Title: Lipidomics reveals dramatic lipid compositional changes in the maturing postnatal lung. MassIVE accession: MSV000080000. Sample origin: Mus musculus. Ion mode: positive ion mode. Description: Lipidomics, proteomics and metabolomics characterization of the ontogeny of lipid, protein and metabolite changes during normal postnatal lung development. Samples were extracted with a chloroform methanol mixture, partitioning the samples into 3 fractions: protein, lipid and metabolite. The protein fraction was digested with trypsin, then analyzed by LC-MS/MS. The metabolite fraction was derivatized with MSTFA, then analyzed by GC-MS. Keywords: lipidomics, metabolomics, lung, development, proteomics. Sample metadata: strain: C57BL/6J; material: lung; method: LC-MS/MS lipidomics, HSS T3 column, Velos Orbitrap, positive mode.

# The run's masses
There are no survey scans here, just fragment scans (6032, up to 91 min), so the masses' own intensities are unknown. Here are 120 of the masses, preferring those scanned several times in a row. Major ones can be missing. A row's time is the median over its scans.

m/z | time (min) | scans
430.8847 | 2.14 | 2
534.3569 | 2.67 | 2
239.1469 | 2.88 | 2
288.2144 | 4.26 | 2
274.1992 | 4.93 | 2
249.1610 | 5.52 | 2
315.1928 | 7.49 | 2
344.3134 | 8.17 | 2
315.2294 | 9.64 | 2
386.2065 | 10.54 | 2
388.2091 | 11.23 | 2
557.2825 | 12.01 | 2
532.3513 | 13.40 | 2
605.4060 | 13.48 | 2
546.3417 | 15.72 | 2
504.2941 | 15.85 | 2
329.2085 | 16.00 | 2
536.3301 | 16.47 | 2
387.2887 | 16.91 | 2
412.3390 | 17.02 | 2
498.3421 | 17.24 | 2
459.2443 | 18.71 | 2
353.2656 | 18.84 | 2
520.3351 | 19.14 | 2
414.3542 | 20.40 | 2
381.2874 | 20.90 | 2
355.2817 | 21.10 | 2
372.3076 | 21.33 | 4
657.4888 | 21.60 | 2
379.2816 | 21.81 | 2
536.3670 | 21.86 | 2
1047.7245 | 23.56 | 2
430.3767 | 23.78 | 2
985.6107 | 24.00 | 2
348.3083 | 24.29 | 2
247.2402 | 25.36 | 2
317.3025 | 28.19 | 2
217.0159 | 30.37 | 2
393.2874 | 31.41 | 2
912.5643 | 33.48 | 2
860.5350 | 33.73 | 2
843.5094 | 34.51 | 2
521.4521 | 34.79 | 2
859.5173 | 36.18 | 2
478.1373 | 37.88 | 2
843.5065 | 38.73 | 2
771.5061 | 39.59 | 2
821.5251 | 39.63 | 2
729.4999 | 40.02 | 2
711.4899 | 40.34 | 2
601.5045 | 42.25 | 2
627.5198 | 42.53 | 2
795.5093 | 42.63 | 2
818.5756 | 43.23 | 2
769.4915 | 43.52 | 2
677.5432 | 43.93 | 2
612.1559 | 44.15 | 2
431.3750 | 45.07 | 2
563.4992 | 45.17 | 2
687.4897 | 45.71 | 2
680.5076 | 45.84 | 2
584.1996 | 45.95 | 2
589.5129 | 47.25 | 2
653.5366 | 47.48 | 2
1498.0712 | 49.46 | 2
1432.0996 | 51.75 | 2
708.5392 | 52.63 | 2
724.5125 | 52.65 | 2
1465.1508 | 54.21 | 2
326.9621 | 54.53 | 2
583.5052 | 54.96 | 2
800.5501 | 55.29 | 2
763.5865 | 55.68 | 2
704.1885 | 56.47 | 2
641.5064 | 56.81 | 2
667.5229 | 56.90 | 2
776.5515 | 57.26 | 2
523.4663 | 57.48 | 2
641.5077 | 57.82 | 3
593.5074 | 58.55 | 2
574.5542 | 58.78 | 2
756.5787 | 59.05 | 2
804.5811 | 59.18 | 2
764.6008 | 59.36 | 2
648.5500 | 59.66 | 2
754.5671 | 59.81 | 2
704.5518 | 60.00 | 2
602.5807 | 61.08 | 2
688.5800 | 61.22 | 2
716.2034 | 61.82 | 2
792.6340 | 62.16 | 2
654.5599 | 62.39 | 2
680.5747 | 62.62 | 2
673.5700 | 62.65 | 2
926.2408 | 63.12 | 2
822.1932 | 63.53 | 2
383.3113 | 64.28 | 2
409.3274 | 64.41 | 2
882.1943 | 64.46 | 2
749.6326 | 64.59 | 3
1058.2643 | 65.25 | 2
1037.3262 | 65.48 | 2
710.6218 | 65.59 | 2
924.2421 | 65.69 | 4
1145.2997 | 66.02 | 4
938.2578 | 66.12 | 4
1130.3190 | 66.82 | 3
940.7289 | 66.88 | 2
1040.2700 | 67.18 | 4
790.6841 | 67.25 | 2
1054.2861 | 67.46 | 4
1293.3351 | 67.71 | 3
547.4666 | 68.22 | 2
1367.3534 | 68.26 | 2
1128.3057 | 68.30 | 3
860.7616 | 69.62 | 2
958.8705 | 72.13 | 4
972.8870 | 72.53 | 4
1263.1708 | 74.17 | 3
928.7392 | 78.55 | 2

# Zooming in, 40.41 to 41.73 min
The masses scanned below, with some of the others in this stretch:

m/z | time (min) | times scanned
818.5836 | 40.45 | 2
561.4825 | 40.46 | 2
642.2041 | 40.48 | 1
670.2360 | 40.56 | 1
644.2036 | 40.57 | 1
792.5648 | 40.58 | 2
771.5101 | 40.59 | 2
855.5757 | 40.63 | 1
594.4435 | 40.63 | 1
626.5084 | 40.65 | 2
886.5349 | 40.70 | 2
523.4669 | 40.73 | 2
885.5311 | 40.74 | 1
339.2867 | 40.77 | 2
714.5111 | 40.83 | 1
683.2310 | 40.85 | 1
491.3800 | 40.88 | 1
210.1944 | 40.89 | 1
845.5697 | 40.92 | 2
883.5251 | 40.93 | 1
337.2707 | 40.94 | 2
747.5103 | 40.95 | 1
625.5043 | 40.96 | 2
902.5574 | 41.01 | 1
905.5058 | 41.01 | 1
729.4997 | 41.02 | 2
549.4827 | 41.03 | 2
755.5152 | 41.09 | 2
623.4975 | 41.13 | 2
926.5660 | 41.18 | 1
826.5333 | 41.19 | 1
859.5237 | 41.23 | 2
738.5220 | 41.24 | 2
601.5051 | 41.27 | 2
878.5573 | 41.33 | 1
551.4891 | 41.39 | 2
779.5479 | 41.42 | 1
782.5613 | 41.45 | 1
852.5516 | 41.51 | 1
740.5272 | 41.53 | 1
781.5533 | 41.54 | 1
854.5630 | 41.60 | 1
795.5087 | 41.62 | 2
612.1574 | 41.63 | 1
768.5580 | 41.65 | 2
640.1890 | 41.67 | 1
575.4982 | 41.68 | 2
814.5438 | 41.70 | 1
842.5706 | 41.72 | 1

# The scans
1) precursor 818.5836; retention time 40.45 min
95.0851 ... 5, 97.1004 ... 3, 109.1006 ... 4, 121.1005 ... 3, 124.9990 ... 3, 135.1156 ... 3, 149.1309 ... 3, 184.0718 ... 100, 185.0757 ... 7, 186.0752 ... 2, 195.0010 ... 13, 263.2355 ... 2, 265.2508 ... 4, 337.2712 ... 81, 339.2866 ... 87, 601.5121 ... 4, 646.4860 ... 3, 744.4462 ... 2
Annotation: Probably PS 38:1, C44H84NO10P, as [M+H]+. (p = 0.90).
Peak formulas, by exact mass:
m/z 95.0851 C7H11+
m/z 184.0718 C5H15NO4P+
m/z 337.2712 C21H37O3+
m/z 339.2866 C21H39O3+

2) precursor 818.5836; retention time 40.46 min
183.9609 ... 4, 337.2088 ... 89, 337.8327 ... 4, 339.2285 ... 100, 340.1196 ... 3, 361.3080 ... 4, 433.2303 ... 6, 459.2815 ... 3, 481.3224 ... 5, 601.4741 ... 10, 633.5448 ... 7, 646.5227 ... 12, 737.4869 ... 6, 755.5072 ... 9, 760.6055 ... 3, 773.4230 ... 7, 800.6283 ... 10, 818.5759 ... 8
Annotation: Best ion formula, uncertain: C44H85NO10P+. This scan alone may not settle the call.

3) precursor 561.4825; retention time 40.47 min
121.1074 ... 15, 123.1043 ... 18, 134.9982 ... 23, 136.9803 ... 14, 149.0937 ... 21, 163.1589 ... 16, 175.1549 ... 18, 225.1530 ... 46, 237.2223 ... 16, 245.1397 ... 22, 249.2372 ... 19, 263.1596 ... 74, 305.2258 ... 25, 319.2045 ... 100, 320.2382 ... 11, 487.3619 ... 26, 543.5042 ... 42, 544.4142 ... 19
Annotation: The ion is C36H65O4+. This scan alone may not settle the call. Some main peaks are unassigned, so the spectrum may be mixed.

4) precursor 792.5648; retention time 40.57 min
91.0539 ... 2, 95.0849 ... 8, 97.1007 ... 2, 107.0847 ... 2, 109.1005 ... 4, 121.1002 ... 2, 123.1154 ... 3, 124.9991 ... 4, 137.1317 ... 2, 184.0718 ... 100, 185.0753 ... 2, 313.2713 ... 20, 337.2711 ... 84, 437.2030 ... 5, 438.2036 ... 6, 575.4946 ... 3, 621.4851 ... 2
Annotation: Best ion formula, uncertain: C42H83NO10P+. This scan alone may not settle the call. (p = 0.56).
Peak formulas, by exact mass:
m/z 95.0849 C7H11+
m/z 184.0718 C5H15NO4P+
m/z 313.2713 C19H37O3+
m/z 337.2711 C21H37O3+

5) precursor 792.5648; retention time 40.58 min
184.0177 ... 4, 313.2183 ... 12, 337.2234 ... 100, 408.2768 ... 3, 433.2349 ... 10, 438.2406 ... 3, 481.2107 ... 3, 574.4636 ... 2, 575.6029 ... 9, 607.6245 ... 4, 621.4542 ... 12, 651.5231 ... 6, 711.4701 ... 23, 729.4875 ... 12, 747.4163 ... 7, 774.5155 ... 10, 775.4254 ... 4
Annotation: Best ion formula, uncertain: C42H83NO10P+. This scan alone may not settle the call. (p = 0.56).
Peak formulas, by exact mass:
m/z 337.2234 C19H31NO4+•

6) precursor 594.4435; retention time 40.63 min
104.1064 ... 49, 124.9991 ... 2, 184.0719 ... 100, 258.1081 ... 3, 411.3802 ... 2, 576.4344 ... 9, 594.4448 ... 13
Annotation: Lipid: LPC 23:0 (C31H64NO7P, [M+H]+).
Peak formulas, by exact mass:
m/z 104.1064 C5H14NO+
m/z 184.0719 C5H15NO4P+
m/z 576.4344 C31H63NO6P+ (H2O lost)
m/z 594.4448 C31H65NO7P+ precursor

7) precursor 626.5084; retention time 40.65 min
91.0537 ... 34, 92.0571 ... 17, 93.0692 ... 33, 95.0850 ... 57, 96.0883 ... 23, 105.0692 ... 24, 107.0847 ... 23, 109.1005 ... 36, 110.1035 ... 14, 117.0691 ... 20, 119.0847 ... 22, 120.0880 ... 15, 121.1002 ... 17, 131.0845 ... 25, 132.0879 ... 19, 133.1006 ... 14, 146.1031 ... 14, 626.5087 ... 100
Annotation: By mass alone: 133.1006 C10H13+, 131.0845 C10H11+, 121.1002 C9H13+, 119.0847 C9H11+, 117.0691 C9H9+, 109.1005 C8H13+, 107.0847 C8H11+, 105.0692 C8H9+, 95.0850 C7H11+, 93.0692 C7H9+, 91.0537 C7H7+. Possible markers: 91.0537 (benzyl or tropylium). No confident formula. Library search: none.

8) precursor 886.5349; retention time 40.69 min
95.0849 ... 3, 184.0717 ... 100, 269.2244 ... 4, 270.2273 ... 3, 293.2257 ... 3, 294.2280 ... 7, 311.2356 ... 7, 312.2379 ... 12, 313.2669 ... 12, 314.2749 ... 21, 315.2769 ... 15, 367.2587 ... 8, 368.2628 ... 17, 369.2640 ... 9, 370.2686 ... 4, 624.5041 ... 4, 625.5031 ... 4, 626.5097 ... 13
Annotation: Likely formula C46H80NO13P ([M+H]+, ion C46H81NO13P+). (p = 0.71).
Peak formulas, by exact mass:
m/z 184.0717 C5H15NO4P+
m/z 311.2356 C22H31O+
m/z 367.2587 C18H40O5P+
m/z 368.2628 C17H38NO7+

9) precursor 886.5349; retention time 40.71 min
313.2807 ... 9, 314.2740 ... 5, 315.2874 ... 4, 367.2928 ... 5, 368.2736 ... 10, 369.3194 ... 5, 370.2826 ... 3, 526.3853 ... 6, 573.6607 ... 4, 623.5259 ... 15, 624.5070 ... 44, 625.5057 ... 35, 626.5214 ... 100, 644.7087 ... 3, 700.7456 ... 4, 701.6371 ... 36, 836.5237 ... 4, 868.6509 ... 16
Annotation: Best ion formula, uncertain: C46H81NO13P+. This scan alone may not settle the call. (p = 0.72).
Peak formulas, by exact mass:
m/z 526.3853 C33H52NO4+
m/z 624.5070 C37H71NO4P+
m/z 626.5214 C37H73NO4P+

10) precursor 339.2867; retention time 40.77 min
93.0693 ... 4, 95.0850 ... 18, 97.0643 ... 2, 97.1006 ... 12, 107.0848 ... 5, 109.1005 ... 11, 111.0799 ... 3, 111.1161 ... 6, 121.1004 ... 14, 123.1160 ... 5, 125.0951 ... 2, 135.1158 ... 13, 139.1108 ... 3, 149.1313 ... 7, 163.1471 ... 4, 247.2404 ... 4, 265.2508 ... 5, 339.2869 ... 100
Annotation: Likely formula C21H40O4 ([M+H-H2O]+, ion C21H39O3+). (p = 0.84).
Peak formulas, by exact mass:
m/z 93.0693 C7H9+
m/z 95.0850 C7H11+
m/z 97.0643 C6H9O+
m/z 97.1006 C7H13+
m/z 107.0848 C8H11+
m/z 109.1005 C8H13+
m/z 111.0799 C7H11O+
m/z 111.1161 C8H15+
m/z 121.1004 C9H13+
m/z 123.1160 C9H15+
m/z 125.0951 C8H13O+
m/z 135.1158 C10H15+
m/z 139.1108 C9H15O+
m/z 149.1313 C11H17+ (C10H22O3 lost)
m/z 163.1471 C12H19+ (C9H20O3 lost)
m/z 247.2404 C18H31+ (C3H8O3 lost)
m/z 265.2508 C18H33O+ (C3H6O2 lost)
m/z 339.2869 C21H39O3+ precursor

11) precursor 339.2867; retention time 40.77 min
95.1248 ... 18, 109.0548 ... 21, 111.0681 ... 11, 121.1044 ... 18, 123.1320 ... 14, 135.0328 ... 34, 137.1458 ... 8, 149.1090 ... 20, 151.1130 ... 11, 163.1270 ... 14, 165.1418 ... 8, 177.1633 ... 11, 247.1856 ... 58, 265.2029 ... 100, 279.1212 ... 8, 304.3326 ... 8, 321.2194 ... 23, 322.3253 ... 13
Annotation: The ion is C21H39O3+. This scan alone may not settle the call. Some main peaks are unassigned, so the spectrum may be mixed.

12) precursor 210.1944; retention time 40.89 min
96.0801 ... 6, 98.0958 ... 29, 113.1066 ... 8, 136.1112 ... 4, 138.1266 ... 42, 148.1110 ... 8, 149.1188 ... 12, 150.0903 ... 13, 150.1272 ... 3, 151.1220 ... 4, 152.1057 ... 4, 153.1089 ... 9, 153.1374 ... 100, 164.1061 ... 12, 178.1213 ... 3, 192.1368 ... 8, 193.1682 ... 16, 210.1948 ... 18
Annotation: Likely formula C12H23N3 ([M+H]+, ion C12H24N3+). (p = 0.85).
Peak formulas, by exact mass:
m/z 96.0801 C6H10N+ (C6H14N2 lost)
m/z 98.0958 C6H12N+ (C6H12N2 lost)
m/z 113.1066 C6H13N2+ (C6H11N lost)
m/z 136.1112 C9H14N+ (C3H10N2 lost)
m/z 138.1266 C9H16N+ (C3H8N2 lost)
m/z 149.1188 C10H15N+•
m/z 151.1220 C9H15N2+ (C3H9N lost)
m/z 153.1374 C9H17N2+ (C3H7N lost)
m/z 193.1682 C12H21N2+ (NH3 lost)
m/z 210.1948 C12H24N3+ precursor

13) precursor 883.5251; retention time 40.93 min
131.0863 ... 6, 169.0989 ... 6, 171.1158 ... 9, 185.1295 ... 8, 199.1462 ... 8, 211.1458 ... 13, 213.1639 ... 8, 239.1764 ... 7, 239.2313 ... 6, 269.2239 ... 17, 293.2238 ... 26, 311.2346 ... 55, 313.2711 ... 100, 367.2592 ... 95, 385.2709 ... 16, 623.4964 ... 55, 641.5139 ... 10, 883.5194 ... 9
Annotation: Lipid PI 38:6 (C47H79O13P, [M+H]+); chains and positions are not fixed. (p = 0.95).
Peak formulas, by exact mass:
m/z 171.1158 C13H15+
m/z 199.1462 C15H19+
m/z 211.1458 C16H19+
m/z 239.1764 C11H28O3P+
m/z 269.2239 C20H29+
m/z 293.2238 C22H29+
m/z 311.2346 C22H31O+
m/z 313.2711 C19H37O3+
m/z 367.2592 C18H40O5P+
m/z 385.2709 C25H37O3+
m/z 623.4964 C34H72O7P+
m/z 883.5194 C47H80O13P+ precursor

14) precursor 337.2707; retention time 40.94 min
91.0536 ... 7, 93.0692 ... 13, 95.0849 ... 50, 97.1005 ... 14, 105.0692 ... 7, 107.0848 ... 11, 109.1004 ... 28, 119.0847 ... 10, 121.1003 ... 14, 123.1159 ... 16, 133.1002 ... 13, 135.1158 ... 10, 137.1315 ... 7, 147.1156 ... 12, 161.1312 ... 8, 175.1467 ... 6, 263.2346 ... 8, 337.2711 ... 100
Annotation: Probably MG 18:2, C21H38O4, as [M+H-H2O]+. (p = 0.72).
Peak formulas, by exact mass:
m/z 91.0536 C7H7+
m/z 93.0692 C7H9+
m/z 95.0849 C7H11+
m/z 97.1005 C7H13+
m/z 105.0692 C8H9+
m/z 107.0848 C8H11+
m/z 109.1004 C8H13+
m/z 119.0847 C9H11+
m/z 121.1003 C9H13+
m/z 123.1159 C9H15+
m/z 133.1002 C10H13+
m/z 135.1158 C10H15+
m/z 137.1315 C10H17+
m/z 147.1156 C11H15+ (C10H22O3 lost)
m/z 161.1312 C12H17+ (C9H20O3 lost)
m/z 175.1467 C13H19+ (C8H18O3 lost)
m/z 263.2346 C18H31O+ (C3H6O2 lost)
m/z 337.2711 C21H37O3+ precursor

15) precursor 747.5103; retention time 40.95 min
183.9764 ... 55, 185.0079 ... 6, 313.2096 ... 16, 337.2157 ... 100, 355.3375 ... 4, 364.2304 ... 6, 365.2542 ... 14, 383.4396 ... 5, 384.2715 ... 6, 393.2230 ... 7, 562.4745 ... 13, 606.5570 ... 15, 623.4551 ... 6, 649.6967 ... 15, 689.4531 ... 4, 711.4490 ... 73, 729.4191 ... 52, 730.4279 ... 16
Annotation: Best ion formula, uncertain: C40H76O10P+. Another ion of the same compound would help confirm this.

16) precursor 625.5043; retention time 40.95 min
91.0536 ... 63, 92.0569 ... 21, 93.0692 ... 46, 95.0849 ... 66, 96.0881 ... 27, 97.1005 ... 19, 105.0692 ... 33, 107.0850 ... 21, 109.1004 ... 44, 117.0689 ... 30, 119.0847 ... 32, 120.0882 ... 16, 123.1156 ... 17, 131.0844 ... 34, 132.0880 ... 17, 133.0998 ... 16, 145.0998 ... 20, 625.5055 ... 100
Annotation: By mass alone: 145.0998 C11H13+, 133.0998 C10H13+, 131.0844 C10H11+, 123.1156 C9H15+, 119.0847 C9H11+, 117.0689 C9H9+, 109.1004 C8H13+, 107.0850 C8H11+, 105.0692 C8H9+, 97.1005 C7H13+, 95.0849 C7H11+, 93.0692 C7H9+, 91.0536 C7H7+. Possible markers: 91.0536 (benzyl or tropylium). No confident formula. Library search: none.

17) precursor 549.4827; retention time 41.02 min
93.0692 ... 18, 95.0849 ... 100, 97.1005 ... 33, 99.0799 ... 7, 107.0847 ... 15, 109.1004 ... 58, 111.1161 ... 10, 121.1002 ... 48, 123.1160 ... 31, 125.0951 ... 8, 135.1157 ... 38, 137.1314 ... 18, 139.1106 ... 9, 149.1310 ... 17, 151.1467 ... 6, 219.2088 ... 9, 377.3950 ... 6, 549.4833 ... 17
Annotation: The ion is C35H65O4+. (p = 0.99). Class: Glycerolipids.
Peak formulas, by exact mass:
m/z 93.0692 C7H9+
m/z 95.0849 C7H11+
m/z 97.1005 C7H13+
m/z 99.0799 C6H11O+
m/z 107.0847 C8H11+
m/z 109.1004 C8H13+
m/z 111.1161 C8H15+
m/z 121.1002 C9H13+
m/z 123.1160 C9H15+
m/z 125.0951 C8H13O+
m/z 135.1157 C10H15+
m/z 137.1314 C10H17+
m/z 139.1106 C9H15O+
m/z 149.1310 C11H17+
m/z 151.1467 C11H19+
m/z 219.2088 C16H27+
m/z 549.4833 C35H65O4+ precursor

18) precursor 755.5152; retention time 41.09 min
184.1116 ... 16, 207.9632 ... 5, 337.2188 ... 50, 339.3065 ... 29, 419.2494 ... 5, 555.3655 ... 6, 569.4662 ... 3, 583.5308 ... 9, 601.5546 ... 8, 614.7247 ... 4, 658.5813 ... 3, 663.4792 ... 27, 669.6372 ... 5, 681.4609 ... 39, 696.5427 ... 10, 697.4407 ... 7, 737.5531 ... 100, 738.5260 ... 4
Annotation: Best ion formula, uncertain: C44H71N2O8+. This scan alone may not settle the call.

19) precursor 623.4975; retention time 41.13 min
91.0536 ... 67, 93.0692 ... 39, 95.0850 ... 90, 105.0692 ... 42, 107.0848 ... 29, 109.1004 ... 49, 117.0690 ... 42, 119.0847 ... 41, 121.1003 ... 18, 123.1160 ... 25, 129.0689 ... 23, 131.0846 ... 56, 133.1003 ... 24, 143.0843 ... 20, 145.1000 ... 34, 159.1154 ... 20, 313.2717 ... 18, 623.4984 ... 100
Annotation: Likely formula C41H68O5 ([M+H-H2O]+, ion C41H67O4+). (p = 0.96). Class: Glycerolipids.
Peak formulas, by exact mass:
m/z 91.0536 C7H7+
m/z 93.0692 C7H9+
m/z 95.0850 C7H11+
m/z 105.0692 C8H9+
m/z 107.0848 C8H11+
m/z 109.1004 C8H13+
m/z 117.0690 C9H9+
m/z 119.0847 C9H11+
m/z 121.1003 C9H13+
m/z 123.1160 C9H15+
m/z 129.0689 C10H9+
m/z 131.0846 C10H11+
m/z 133.1003 C10H13+
m/z 143.0843 C11H11+
m/z 145.1000 C11H13+
m/z 159.1154 C12H15+
m/z 313.2717 C19H37O3+
m/z 623.4984 C41H67O4+ precursor

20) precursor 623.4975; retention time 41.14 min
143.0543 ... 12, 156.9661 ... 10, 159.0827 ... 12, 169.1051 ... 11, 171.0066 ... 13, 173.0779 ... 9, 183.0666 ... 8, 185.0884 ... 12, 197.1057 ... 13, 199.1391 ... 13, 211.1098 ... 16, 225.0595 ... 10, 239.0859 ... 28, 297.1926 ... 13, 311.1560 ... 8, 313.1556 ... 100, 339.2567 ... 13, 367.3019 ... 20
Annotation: The ion is C41H67O4+. This scan alone may not settle the call.

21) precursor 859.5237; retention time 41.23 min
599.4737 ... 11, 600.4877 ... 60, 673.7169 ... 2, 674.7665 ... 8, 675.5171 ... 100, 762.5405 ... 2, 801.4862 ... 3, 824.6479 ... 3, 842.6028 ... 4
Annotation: Tentatively the lipid PS 42:9 (C48H76NO10P, [M+H]+). What was isolated is the M+1 isotope of that ion. (p = 0.65)

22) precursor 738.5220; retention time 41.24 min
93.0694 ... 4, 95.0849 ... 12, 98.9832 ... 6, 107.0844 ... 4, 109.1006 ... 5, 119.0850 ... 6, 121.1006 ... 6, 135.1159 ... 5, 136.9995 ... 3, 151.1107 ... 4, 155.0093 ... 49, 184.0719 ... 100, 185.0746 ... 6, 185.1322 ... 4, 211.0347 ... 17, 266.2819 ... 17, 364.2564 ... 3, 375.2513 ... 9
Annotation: Best ion formula, uncertain: C38H77NO10P+. This scan alone may not settle the call. (p = 0.75).
Peak formulas, by exact mass:
m/z 95.0849 C7H11+
m/z 98.9832 H4O4P+
m/z 109.1006 C8H13+
m/z 119.0850 C9H11+
m/z 121.1006 C9H13+
m/z 135.1159 C10H15+
m/z 155.0093 C3H8O5P+
m/z 184.0719 C5H15NO4P+
m/z 211.0347 C6H12O6P+
m/z 266.2819 C18H36N+
m/z 375.2513 C23H35O4+

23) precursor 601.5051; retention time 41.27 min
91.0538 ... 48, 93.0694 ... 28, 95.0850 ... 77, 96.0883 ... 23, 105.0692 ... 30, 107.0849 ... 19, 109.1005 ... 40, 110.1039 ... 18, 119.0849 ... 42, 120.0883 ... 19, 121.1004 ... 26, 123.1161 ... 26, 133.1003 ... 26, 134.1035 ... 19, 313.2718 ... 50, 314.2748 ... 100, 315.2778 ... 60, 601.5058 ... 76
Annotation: By mass alone: 133.1003 C10H13+, 123.1161 C9H15+, 121.1004 C9H13+, 119.0849 C9H11+, 109.1005 C8H13+, 107.0849 C8H11+, 105.0692 C8H9+, 95.0850 C7H11+, 93.0694 C7H9+, 91.0538 C7H7+. Possible markers: 91.0538 (benzyl or tropylium). No confident formula. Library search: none.

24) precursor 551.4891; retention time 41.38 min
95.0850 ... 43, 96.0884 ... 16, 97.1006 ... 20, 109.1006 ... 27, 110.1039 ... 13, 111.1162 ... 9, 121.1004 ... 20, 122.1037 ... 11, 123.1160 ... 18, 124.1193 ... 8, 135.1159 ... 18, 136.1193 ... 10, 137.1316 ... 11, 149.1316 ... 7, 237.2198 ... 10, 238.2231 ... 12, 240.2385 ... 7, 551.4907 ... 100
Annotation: By mass alone: 149.1316 C11H17+, 137.1316 C10H17+, 135.1159 C10H15+, 123.1160 C9H15+, 121.1004 C9H13+, 111.1162 C8H15+, 109.1006 C8H13+, 97.1006 C7H13+, 95.0850 C7H11+. Formula candidates: C37H63N2O+ 0.09. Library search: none.

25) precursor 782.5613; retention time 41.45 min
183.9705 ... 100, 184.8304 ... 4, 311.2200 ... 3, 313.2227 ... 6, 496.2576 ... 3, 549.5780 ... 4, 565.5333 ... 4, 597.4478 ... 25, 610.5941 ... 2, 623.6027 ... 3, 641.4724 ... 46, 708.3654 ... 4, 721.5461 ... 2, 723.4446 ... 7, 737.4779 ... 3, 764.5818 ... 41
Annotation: Best ion formula, uncertain: C44H81NO8P+. Some main peaks are unassigned, so the spectrum may be mixed.

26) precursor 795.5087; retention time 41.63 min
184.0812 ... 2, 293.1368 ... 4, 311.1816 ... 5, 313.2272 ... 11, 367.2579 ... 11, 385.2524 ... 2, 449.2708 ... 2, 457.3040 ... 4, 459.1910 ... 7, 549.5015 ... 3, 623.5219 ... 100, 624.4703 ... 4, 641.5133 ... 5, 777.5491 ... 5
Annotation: Likely formula C44H77O11P ([M+H-H2O]+, ion C44H76O10P+). (p = 0.90). Class: Glycerophospholipids. This scan alone may not settle the call.
Peak formulas, by exact mass:
m/z 367.2579 C18H40O5P+
m/z 457.3040 C25H46O5P+
m/z 623.5219 C38H71O6+ (C6H5O4P lost)

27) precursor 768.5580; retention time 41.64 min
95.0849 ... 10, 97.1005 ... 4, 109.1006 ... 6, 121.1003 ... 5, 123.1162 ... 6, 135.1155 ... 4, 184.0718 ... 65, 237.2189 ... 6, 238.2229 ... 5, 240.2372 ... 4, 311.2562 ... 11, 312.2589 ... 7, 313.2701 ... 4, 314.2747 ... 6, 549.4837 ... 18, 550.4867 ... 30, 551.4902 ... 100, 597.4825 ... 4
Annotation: By mass alone: 123.1162 C9H15+, 109.1006 C8H13+, 95.0849 C7H11+. No confident formula. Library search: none.

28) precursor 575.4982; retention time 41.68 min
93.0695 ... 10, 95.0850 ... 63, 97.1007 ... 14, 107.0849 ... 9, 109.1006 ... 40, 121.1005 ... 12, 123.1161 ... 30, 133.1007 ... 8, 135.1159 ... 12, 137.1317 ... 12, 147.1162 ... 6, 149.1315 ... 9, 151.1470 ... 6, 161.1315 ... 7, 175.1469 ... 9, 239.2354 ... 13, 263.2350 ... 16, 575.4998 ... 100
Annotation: The ion is C37H67O4+. (p = 0.99).
Peak formulas, by exact mass:
m/z 93.0695 C7H9+
m/z 95.0850 C7H11+
m/z 97.1007 C7H13+
m/z 107.0849 C8H11+
m/z 109.1006 C8H13+
m/z 121.1005 C9H13+
m/z 123.1161 C9H15+
m/z 133.1007 C10H13+
m/z 135.1159 C10H15+
m/z 137.1317 C10H17+
m/z 147.1162 C11H15+
m/z 149.1315 C11H17+
m/z 151.1470 C11H19+
m/z 161.1315 C12H17+
m/z 175.1469 C13H19+
m/z 239.2354 C16H31O+
m/z 263.2350 C18H31O+
m/z 575.4998 C37H67O4+ precursor

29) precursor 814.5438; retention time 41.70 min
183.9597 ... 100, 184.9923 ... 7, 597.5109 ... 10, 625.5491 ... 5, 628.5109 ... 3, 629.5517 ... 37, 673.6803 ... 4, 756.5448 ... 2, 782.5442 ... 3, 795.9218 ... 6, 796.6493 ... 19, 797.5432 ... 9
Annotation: Best ion formula, uncertain: C44H79NO10P+. What was isolated is the M+2 isotope of that ion.

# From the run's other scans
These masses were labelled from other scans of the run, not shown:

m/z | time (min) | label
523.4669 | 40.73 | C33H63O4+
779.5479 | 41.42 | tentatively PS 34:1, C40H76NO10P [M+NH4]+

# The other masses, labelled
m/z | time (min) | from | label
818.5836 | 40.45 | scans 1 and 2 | likely PS 38:1, C44H84NO10P [M+H]+
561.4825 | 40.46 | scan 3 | probably C36H65O4+ (the spectrum may be mixed)
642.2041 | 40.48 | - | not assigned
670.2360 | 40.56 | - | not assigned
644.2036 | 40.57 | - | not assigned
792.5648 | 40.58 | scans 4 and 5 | tentatively C42H83NO10P+
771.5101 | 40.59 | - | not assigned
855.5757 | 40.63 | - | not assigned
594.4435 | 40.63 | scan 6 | LPC 23:0, C31H64NO7P [M+H]+
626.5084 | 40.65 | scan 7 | not assigned
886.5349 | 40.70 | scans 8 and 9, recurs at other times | probably C46H80NO13P [M+H]+ (perhaps background, or a peak's tail)
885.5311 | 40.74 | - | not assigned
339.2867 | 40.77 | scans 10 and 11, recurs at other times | probably C21H40O4 [M+H-H2O]+ (perhaps background, or a peak's tail)
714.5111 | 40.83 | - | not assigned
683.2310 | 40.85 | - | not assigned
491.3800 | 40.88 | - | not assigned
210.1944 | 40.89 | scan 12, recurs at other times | probably C12H23N3 [M+H]+ (perhaps background, or a peak's tail)
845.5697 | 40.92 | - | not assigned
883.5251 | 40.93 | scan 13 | PI 38:6, C47H79O13P [M+H]+
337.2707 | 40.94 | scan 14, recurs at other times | likely MG 18:2, C21H38O4 [M+H-H2O]+ (perhaps background, or a peak's tail)
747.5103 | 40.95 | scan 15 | tentatively C40H76O10P+
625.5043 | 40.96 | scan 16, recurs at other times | not assigned (perhaps background, or a peak's tail)
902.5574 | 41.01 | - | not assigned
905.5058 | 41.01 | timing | probably [M+Na]+ of the molecule that gives 883.5251 (PI 38:6)
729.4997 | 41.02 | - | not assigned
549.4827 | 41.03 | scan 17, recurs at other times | C35H65O4+ (perhaps background, or a peak's tail)
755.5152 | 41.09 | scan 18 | tentatively C44H71N2O8+
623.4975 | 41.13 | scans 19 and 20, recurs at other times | probably C41H68O5 [M+H-H2O]+ (perhaps background, or a peak's tail)
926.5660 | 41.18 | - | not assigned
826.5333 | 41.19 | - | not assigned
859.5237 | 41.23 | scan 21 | perhaps an isotope peak of C48H77NO10P+
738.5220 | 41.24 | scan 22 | tentatively C38H77NO10P+
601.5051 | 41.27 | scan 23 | not assigned
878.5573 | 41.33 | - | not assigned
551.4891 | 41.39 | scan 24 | not assigned
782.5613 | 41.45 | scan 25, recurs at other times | tentatively C44H81NO8P+ (the spectrum may be mixed) (perhaps background, or a peak's tail)
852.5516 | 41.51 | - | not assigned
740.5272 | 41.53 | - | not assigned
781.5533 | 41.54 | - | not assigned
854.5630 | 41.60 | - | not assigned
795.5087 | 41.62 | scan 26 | probably C44H77O11P [M+H-H2O]+
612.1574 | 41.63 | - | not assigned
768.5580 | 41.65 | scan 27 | not assigned
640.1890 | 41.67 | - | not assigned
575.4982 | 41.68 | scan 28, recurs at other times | C37H67O4+ (perhaps background, or a peak's tail)
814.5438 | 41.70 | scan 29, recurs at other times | perhaps an isotope peak of C44H79NO10P+ (perhaps background, or a peak's tail)
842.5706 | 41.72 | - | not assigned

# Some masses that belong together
- At 40.93 min, 2 masses probably come from one molecule, PI 38:6 (C47H79O13P): 883.5251 [M+H]+ and 905.5058 [M+Na]+.